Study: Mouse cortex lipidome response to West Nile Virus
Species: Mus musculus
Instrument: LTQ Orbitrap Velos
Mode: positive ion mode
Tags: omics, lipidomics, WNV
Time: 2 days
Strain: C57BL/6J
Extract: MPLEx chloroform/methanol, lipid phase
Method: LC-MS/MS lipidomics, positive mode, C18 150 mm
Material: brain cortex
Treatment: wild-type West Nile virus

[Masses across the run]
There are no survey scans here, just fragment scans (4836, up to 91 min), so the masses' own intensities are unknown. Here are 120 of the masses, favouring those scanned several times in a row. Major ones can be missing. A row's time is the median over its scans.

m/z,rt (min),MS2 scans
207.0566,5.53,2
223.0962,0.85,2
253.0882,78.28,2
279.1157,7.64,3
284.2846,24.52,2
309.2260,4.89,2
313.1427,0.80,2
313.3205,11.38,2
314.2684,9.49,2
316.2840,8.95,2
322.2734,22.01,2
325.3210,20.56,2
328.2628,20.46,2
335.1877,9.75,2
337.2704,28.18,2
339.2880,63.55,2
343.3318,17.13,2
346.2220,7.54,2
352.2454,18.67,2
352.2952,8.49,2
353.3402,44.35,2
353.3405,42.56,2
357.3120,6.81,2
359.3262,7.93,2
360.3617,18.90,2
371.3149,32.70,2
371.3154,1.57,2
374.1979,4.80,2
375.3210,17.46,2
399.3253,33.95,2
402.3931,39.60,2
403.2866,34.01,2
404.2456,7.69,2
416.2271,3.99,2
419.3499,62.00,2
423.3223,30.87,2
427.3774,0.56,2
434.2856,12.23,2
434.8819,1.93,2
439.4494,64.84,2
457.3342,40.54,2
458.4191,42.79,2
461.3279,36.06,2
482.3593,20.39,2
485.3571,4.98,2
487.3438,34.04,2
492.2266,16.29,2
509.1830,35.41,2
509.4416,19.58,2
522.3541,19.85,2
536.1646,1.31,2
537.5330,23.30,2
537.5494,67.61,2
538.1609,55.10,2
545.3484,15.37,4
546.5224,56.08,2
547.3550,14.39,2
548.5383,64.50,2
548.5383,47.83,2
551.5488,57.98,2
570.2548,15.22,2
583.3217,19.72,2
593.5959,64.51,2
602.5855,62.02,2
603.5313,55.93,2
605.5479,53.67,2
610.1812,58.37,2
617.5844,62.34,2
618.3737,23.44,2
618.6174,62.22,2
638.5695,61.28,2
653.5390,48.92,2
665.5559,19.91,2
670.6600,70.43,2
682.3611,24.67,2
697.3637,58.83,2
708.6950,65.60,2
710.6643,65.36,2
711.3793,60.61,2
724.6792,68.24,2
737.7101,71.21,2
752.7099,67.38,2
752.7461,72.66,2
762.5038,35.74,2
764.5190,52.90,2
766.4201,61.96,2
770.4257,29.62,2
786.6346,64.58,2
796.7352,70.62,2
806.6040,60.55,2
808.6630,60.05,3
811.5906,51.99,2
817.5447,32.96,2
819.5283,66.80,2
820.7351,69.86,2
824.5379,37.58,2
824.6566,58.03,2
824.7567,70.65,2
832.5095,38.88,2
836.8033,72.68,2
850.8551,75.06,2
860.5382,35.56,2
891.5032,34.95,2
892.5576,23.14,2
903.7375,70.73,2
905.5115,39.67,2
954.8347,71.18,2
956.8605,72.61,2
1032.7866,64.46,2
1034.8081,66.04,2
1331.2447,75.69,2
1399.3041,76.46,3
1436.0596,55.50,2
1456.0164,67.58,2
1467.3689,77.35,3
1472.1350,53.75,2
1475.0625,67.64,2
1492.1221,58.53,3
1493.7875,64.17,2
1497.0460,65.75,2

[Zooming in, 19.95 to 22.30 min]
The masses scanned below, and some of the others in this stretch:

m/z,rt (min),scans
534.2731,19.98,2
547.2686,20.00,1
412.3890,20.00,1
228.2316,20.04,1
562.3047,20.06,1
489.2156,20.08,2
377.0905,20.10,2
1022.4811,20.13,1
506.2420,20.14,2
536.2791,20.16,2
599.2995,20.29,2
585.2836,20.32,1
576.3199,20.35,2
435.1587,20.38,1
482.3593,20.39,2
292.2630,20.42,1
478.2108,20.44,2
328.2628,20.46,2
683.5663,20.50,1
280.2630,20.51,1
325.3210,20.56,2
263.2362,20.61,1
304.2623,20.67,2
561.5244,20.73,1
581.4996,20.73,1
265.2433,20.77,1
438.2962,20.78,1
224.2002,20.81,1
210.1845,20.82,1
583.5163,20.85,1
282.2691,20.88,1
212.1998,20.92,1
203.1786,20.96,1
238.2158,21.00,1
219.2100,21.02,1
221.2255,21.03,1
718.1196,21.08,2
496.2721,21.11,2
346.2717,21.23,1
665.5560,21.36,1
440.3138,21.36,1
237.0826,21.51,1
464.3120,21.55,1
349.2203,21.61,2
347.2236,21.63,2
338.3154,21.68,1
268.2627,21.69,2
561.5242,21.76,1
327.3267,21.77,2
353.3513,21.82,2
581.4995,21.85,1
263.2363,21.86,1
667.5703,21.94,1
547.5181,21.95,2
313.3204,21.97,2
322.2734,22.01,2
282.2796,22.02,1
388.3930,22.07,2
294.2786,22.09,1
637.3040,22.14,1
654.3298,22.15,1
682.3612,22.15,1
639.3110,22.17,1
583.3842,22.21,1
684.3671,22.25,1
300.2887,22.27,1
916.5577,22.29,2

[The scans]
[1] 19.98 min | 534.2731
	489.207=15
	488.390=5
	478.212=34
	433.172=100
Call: Best ion formula, uncertain: C34H36N3O3+. A better scan would help confirm this. Some main peaks are unassigned, so the spectrum may be mixed.

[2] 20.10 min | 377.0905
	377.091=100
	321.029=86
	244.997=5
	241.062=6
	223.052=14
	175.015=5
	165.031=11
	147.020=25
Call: Likely metal adduct ion. (p = 0.66)

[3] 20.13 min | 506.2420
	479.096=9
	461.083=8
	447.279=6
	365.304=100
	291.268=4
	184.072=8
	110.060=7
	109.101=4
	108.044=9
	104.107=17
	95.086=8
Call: Small ions: 110.060 C6H8NO+, 108.044 C6H6NO+, 104.107 C5H14NO+, 95.086 C7H11+. Formula: undetermined. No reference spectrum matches.

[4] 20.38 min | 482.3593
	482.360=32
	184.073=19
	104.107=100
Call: Likely the lipid LPC O-16:0 (C24H52NO6P, [M+H]+). (p = 0.84).
Annotated peaks:
482.360 precursor
184.073 C5H15NO4P+
104.107 C5H14NO+

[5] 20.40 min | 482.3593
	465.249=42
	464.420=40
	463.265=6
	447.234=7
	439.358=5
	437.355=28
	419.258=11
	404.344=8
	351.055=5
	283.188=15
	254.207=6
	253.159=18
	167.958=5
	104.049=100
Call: Ion formula C24H53NO6P+; adduct and structure open. A better scan would help confirm this.

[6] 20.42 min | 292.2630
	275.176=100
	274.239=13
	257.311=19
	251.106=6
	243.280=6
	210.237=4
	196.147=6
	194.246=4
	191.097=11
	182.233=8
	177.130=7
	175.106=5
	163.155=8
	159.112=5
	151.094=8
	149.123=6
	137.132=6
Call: Best ion formula, uncertain: C19H34NO+. A better scan would help confirm this. Some main peaks are unassigned, so the spectrum may be mixed.

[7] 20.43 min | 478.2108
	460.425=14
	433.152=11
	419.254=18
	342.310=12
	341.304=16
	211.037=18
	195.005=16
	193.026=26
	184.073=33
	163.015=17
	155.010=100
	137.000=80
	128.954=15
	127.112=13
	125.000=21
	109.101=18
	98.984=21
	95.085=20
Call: Small ions: 127.112 C8H15O+, 109.101 C8H13+, 95.085 C7H11+. Formula: undetermined. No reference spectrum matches.

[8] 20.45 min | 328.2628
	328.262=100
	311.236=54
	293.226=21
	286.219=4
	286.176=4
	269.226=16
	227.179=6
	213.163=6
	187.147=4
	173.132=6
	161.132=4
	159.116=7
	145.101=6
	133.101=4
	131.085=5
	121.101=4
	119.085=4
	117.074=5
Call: Best ion formula, uncertain: C22H34NO+. (p = 0.80).
Annotated peaks:
328.262 precursor
311.236 C22H31O+ (NH3 lost)
293.226 C22H29+ (H2O + NH3 lost)
269.226 C20H29+ (C2H5NO lost)
227.179 C17H23+
213.163 C16H21+
187.147 C14H19+
173.132 C13H17+
161.132 C12H17+
159.116 C12H15+
145.101 C11H13+
133.101 C10H13+
131.085 C10H11+
121.101 C9H13+
119.085 C9H11+

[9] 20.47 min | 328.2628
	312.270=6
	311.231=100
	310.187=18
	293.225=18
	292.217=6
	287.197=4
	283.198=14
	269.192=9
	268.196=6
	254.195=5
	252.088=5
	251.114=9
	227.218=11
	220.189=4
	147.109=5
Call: Best ion formula, uncertain: C22H34NO+. A better scan would help confirm this. Some main peaks are unassigned, so the spectrum may be mixed.

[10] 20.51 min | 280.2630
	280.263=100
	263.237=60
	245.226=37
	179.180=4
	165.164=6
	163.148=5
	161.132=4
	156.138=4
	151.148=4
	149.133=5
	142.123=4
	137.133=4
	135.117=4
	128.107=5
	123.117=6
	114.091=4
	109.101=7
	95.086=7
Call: Ion formula C18H34NO+; adduct and structure open. (p = 1.00).
Annotated peaks:
280.263 precursor
263.237 C18H31O+ (NH3 lost)
245.226 C18H29+ (H2O + NH3 lost)
179.180 C13H23+
165.164 C12H21+
163.148 C12H19+
156.138 C9H18NO+
151.148 C11H19+
149.133 C11H17+
142.123 C8H16NO+
137.133 C10H17+
135.117 C10H15+
128.107 C7H14NO+
123.117 C9H15+
114.091 C6H12NO+
109.101 C8H13+
95.086 C7H11+

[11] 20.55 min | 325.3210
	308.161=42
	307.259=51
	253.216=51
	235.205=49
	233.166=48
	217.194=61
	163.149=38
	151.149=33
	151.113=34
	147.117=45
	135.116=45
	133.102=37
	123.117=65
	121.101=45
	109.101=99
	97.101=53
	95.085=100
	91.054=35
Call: Small ions: 123.117 C9H15+, 121.101 C9H13+, 109.101 C8H13+, 97.101 C7H13+, 95.085 C7H11+, 91.054 C7H7+. Tentative formulas, best first: C20H41N2O+, score 0.14. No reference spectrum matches.

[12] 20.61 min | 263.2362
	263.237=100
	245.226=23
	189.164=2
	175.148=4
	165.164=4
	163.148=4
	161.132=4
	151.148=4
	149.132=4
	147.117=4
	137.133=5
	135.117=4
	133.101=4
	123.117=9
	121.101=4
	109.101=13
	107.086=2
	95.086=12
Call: Ion formula C18H31O+; adduct and structure open. (p = 1.00).
Annotated peaks:
263.237 precursor
245.226 C18H29+ (H2O lost)
189.164 C14H21+ (C4H10O lost)
175.148 C13H19+ (C5H12O lost)
165.164 C12H21+ (C6H10O lost)
163.148 C12H19+
161.132 C12H17+
151.148 C11H19+
149.132 C11H17+
147.117 C11H15+
137.133 C10H17+
135.117 C10H15+
133.101 C10H13+
123.117 C9H15+
121.101 C9H13+
109.101 C8H13+
107.086 C8H11+
95.086 C7H11+

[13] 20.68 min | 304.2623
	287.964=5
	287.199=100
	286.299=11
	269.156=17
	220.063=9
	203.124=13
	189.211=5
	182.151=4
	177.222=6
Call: Ion formula C20H34NO+; adduct and structure open. A better scan would help confirm this. Some main peaks are unassigned, so the spectrum may be mixed.

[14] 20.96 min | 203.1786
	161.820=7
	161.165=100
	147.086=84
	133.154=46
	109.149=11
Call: Ion formula C15H23+; adduct and structure open. A better scan would help confirm this. Some main peaks are unassigned, so the spectrum may be mixed.

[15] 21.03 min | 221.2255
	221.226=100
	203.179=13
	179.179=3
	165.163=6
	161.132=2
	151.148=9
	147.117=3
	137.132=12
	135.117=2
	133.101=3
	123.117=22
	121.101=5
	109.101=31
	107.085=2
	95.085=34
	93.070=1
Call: Ion formula C16H29+; adduct and structure open. (p = 0.99).
Annotated peaks:
221.226 precursor
179.179 C13H23+ (C3H6 lost)
165.163 C12H21+ (C4H8 lost)
151.148 C11H19+ (C5H10 lost)
137.132 C10H17+ (C6H12 lost)
135.117 C10H15+ (C6H14 lost)
123.117 C9H15+ (C7H14 lost)
121.101 C9H13+
109.101 C8H13+
107.085 C8H11+
95.085 C7H11+
93.070 C7H9+

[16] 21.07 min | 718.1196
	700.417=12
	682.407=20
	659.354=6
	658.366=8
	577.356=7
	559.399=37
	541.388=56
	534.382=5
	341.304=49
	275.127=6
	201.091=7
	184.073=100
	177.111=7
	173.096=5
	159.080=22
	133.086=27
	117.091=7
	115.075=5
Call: Small ions: 133.086 C6H13O3+, 117.091 C6H13O2+. Formula: undetermined. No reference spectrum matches.

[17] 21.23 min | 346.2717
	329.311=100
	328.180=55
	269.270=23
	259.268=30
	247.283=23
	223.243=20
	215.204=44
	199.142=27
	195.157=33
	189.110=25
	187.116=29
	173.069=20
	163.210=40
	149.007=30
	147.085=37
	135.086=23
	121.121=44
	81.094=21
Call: Best ion formula, uncertain: C22H36NO2+. A better scan would help confirm this. Some main peaks are unassigned, so the spectrum may be mixed.

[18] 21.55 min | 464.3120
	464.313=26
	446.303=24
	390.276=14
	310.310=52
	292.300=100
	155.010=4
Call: [M+H]+ of LPE O-18:2, C23H46NO6P. (p = 0.95).
Annotated peaks:
464.313 precursor
446.303 C23H45NO5P+ (H2O lost)
390.276 C20H41NO4P+ (C3H6O2 lost)
310.310 C20H40NO+
292.300 C20H38N+
155.010 C3H8O5P+

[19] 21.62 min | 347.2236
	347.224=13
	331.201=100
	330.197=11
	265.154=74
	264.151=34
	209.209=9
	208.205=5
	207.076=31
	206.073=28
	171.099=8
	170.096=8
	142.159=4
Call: Mass differences fit NH3 to 330.197. Small ions: 170.096 C12H12N+. Formula: undetermined. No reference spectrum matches.

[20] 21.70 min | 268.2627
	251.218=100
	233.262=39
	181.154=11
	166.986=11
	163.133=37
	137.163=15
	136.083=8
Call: Ion formula C17H34NO+; adduct and structure open. A better scan would help confirm this. Some main peaks are unassigned, so the spectrum may be mixed.

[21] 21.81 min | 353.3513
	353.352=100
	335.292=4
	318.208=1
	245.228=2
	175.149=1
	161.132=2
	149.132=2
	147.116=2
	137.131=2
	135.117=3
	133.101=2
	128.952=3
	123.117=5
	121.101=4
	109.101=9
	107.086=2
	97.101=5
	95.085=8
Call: Small ions: 149.132 C11H17+, 147.116 C11H15+, 135.117 C10H15+, 133.101 C10H13+, 123.117 C9H15+, 121.101 C9H13+, 109.101 C8H13+, 107.086 C8H11+, 97.101 C7H13+, 95.085 C7H11+. Tentative formulas, best first: C22H45N2O+, score 0.43. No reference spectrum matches.

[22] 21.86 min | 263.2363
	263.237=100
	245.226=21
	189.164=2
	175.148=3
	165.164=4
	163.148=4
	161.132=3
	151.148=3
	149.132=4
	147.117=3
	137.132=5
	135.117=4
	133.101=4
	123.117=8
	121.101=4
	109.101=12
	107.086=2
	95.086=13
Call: Ion formula C18H31O+; adduct and structure open. (p = 1.00).
Annotated peaks:
263.237 precursor
245.226 C18H29+ (H2O lost)
189.164 C14H21+ (C4H10O lost)
175.148 C13H19+ (C5H12O lost)
165.164 C12H21+ (C6H10O lost)
163.148 C12H19+
161.132 C12H17+
151.148 C11H19+
149.132 C11H17+
147.117 C11H15+
137.132 C10H17+
135.117 C10H15+
133.101 C10H13+
123.117 C9H15+
121.101 C9H13+
109.101 C8H13+
107.086 C8H11+
95.086 C7H11+

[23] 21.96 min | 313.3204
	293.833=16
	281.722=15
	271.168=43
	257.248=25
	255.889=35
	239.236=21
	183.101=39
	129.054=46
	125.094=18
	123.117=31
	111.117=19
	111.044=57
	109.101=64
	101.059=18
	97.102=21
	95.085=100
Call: Best ion formula, uncertain: C19H41N2O+. The call may need more than this one scan.

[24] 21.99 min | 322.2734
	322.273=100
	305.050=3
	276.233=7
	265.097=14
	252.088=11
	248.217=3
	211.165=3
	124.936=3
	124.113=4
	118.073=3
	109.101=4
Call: Best ion formula, uncertain: C20H36NO2+.

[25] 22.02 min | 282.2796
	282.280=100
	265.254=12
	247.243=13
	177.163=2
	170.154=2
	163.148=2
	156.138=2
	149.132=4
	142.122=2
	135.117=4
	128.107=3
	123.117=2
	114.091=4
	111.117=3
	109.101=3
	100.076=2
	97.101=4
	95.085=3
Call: FA 18:1 amide, C18H35NO, [M+H]+ (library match). Double-bond position and branching are not determined.
Annotated peaks:
282.280 precursor
265.254 C18H33O+ (NH3 lost)
247.243 C18H31+ (H2O + NH3 lost)
170.154 C10H20NO+
156.138 C9H18NO+
149.132 C11H17+
142.122 C8H16NO+
135.117 C10H15+
128.107 C7H14NO+
123.117 C9H15+
114.091 C6H12NO+
111.117 C8H15+
109.101 C8H13+
100.076 C5H10NO+
97.101 C7H13+
95.085 C7H11+

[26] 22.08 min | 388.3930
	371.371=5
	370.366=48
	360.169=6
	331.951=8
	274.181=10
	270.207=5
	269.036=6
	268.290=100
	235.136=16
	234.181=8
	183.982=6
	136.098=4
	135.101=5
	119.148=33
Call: Ion formula C27H50N+; adduct and structure open. A better scan would help confirm this.

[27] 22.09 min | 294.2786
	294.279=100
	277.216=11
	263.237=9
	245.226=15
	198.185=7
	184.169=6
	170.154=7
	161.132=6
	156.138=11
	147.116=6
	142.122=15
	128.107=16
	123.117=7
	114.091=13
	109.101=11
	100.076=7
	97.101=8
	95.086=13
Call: Tentatively the lipid FA 18:2 amide of methylamine (C19H35NO, [M+H]+). (p = 0.65).
Annotated peaks:
294.279 precursor
263.237 C18H31O+ (CH5N lost)
245.226 C18H29+
198.185 C12H24NO+ (C7H12 lost)
184.169 C11H22NO+
170.154 C10H20NO+
161.132 C12H17+
156.138 C9H18NO+
147.116 C11H15+
142.122 C8H16NO+
128.107 C7H14NO+
123.117 C9H15+
114.091 C6H12NO+
109.101 C8H13+
100.076 C5H10NO+
97.101 C7H13+
95.086 C7H11+

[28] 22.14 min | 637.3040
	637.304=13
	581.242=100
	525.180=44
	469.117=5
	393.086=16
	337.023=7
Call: Mass differences fit C4H8 to 581.242. Tentative formulas, best first: C29H49O15+, score 0.84. If right, neutral C29H48O15, [M+H]+. Under C29H49O15+: assigned product ions: 581.242 C25H41O15+, 525.180 C21H33O15+, 469.117 C17H25O15+, 393.086 C11H21O15+. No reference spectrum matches.

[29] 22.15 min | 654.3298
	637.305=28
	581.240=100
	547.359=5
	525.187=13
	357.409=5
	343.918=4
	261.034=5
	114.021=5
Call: Best ion formula, uncertain: C33H54NO8P2+. (p = 0.58).
Candidates for C33H50O8P2 [M+NH4]+, with the chance of each:
0.33 CC(C)(C)c1ccc(OP2(=O)OCC3(CO2)COP(=O)(Oc2ccc(C(C)(C)C)cc2C(C)(C)C)OC3)c(C(C)(C)C)c1
0.67 something else
Annotated peaks:
637.305 C33H51O8P2+ (NH3 lost)
581.240 C29H43O8P2+ (C4H11N lost)

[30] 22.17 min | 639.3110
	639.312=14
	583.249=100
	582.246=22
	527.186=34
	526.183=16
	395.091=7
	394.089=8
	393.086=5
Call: Mass differences fit C4H8 to 583.249. Tentative formulas, best first: C31H47N2O12+, score 0.12. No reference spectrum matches.

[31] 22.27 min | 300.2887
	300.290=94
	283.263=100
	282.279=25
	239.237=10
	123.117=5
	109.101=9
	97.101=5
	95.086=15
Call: Likely Palmitoylethanolamide, CCCCCCCCCCCCCCCC(=O)NCCO or a close isomer (C18H37NO2, [M+H]+). (p = 0.75).
Annotated peaks:
300.290 precursor
283.263 C18H35O2+ (NH3 lost)
282.279 C18H36NO+ (H2O lost)
239.237 C16H31O+ (C2H7NO lost)
123.117 C9H15+
109.101 C8H13+
97.101 C7H13+
95.086 C7H11+

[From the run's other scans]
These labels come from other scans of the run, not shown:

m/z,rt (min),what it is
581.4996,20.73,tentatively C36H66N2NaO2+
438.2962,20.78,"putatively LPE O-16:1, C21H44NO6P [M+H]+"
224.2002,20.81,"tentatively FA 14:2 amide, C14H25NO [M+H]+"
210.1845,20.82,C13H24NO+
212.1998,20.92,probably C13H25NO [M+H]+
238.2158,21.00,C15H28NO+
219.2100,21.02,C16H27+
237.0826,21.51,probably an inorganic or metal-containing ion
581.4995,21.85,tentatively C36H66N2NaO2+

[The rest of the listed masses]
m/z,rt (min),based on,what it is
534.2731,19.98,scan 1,tentatively C34H36N3O3+ (the spectrum may be mixed)
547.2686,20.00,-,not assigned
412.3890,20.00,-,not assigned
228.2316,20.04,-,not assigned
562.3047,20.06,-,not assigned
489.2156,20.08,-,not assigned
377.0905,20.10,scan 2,probably a metal adduct ion
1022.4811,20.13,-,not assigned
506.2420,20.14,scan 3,not assigned
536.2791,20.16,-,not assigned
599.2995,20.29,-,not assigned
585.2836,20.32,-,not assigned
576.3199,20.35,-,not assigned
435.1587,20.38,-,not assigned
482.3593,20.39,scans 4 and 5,"likely LPC O-16:0, C24H52NO6P [M+H]+"
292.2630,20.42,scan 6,tentatively C19H34NO+ (the spectrum may be mixed)
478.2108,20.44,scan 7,not assigned
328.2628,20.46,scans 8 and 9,tentatively C22H34NO+
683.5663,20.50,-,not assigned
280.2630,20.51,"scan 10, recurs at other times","C18H34NO+ (perhaps background, or a peak's tail)"
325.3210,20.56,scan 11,not assigned
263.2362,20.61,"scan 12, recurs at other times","C18H31O+ (perhaps background, or a peak's tail)"
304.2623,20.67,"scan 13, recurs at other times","probably C20H34NO+ (the spectrum may be mixed) (perhaps background, or a peak's tail)"
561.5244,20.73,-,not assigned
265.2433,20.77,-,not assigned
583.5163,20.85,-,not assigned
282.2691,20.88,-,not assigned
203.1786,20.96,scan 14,probably C15H23+ (the spectrum may be mixed)
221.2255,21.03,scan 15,C16H29+
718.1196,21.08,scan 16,not assigned
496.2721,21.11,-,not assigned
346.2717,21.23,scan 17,tentatively C22H36NO2+ (the spectrum may be mixed)
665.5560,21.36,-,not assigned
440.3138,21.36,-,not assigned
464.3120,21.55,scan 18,"LPE O-18:2, C23H46NO6P [M+H]+"
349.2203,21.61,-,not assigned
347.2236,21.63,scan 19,not assigned
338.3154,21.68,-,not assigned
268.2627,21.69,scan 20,probably C17H34NO+ (the spectrum may be mixed)
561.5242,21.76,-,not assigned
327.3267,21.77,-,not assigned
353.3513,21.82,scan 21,not assigned
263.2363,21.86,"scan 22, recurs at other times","C18H31O+ (perhaps background, or a peak's tail)"
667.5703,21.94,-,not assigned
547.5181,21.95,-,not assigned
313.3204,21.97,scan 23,tentatively C19H41N2O+
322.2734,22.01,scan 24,tentatively C20H36NO2+
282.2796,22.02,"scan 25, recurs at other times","putatively FA 18:1 amide, C18H35NO [M+H]+, usually a lab contaminant (perhaps background, or a peak's tail)"
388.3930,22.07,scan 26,probably C27H50N+
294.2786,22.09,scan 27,"tentatively FA 18:2 amide of methylamine, C19H35NO [M+H]+"
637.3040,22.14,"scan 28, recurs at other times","not assigned (perhaps background, or a peak's tail)"
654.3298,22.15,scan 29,tentatively C33H54NO8P2+
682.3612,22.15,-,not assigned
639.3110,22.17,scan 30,not assigned
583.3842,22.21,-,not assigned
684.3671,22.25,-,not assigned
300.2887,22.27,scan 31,"likely Palmitoylethanolamide or an isomer, C18H37NO2 [M+H]+"
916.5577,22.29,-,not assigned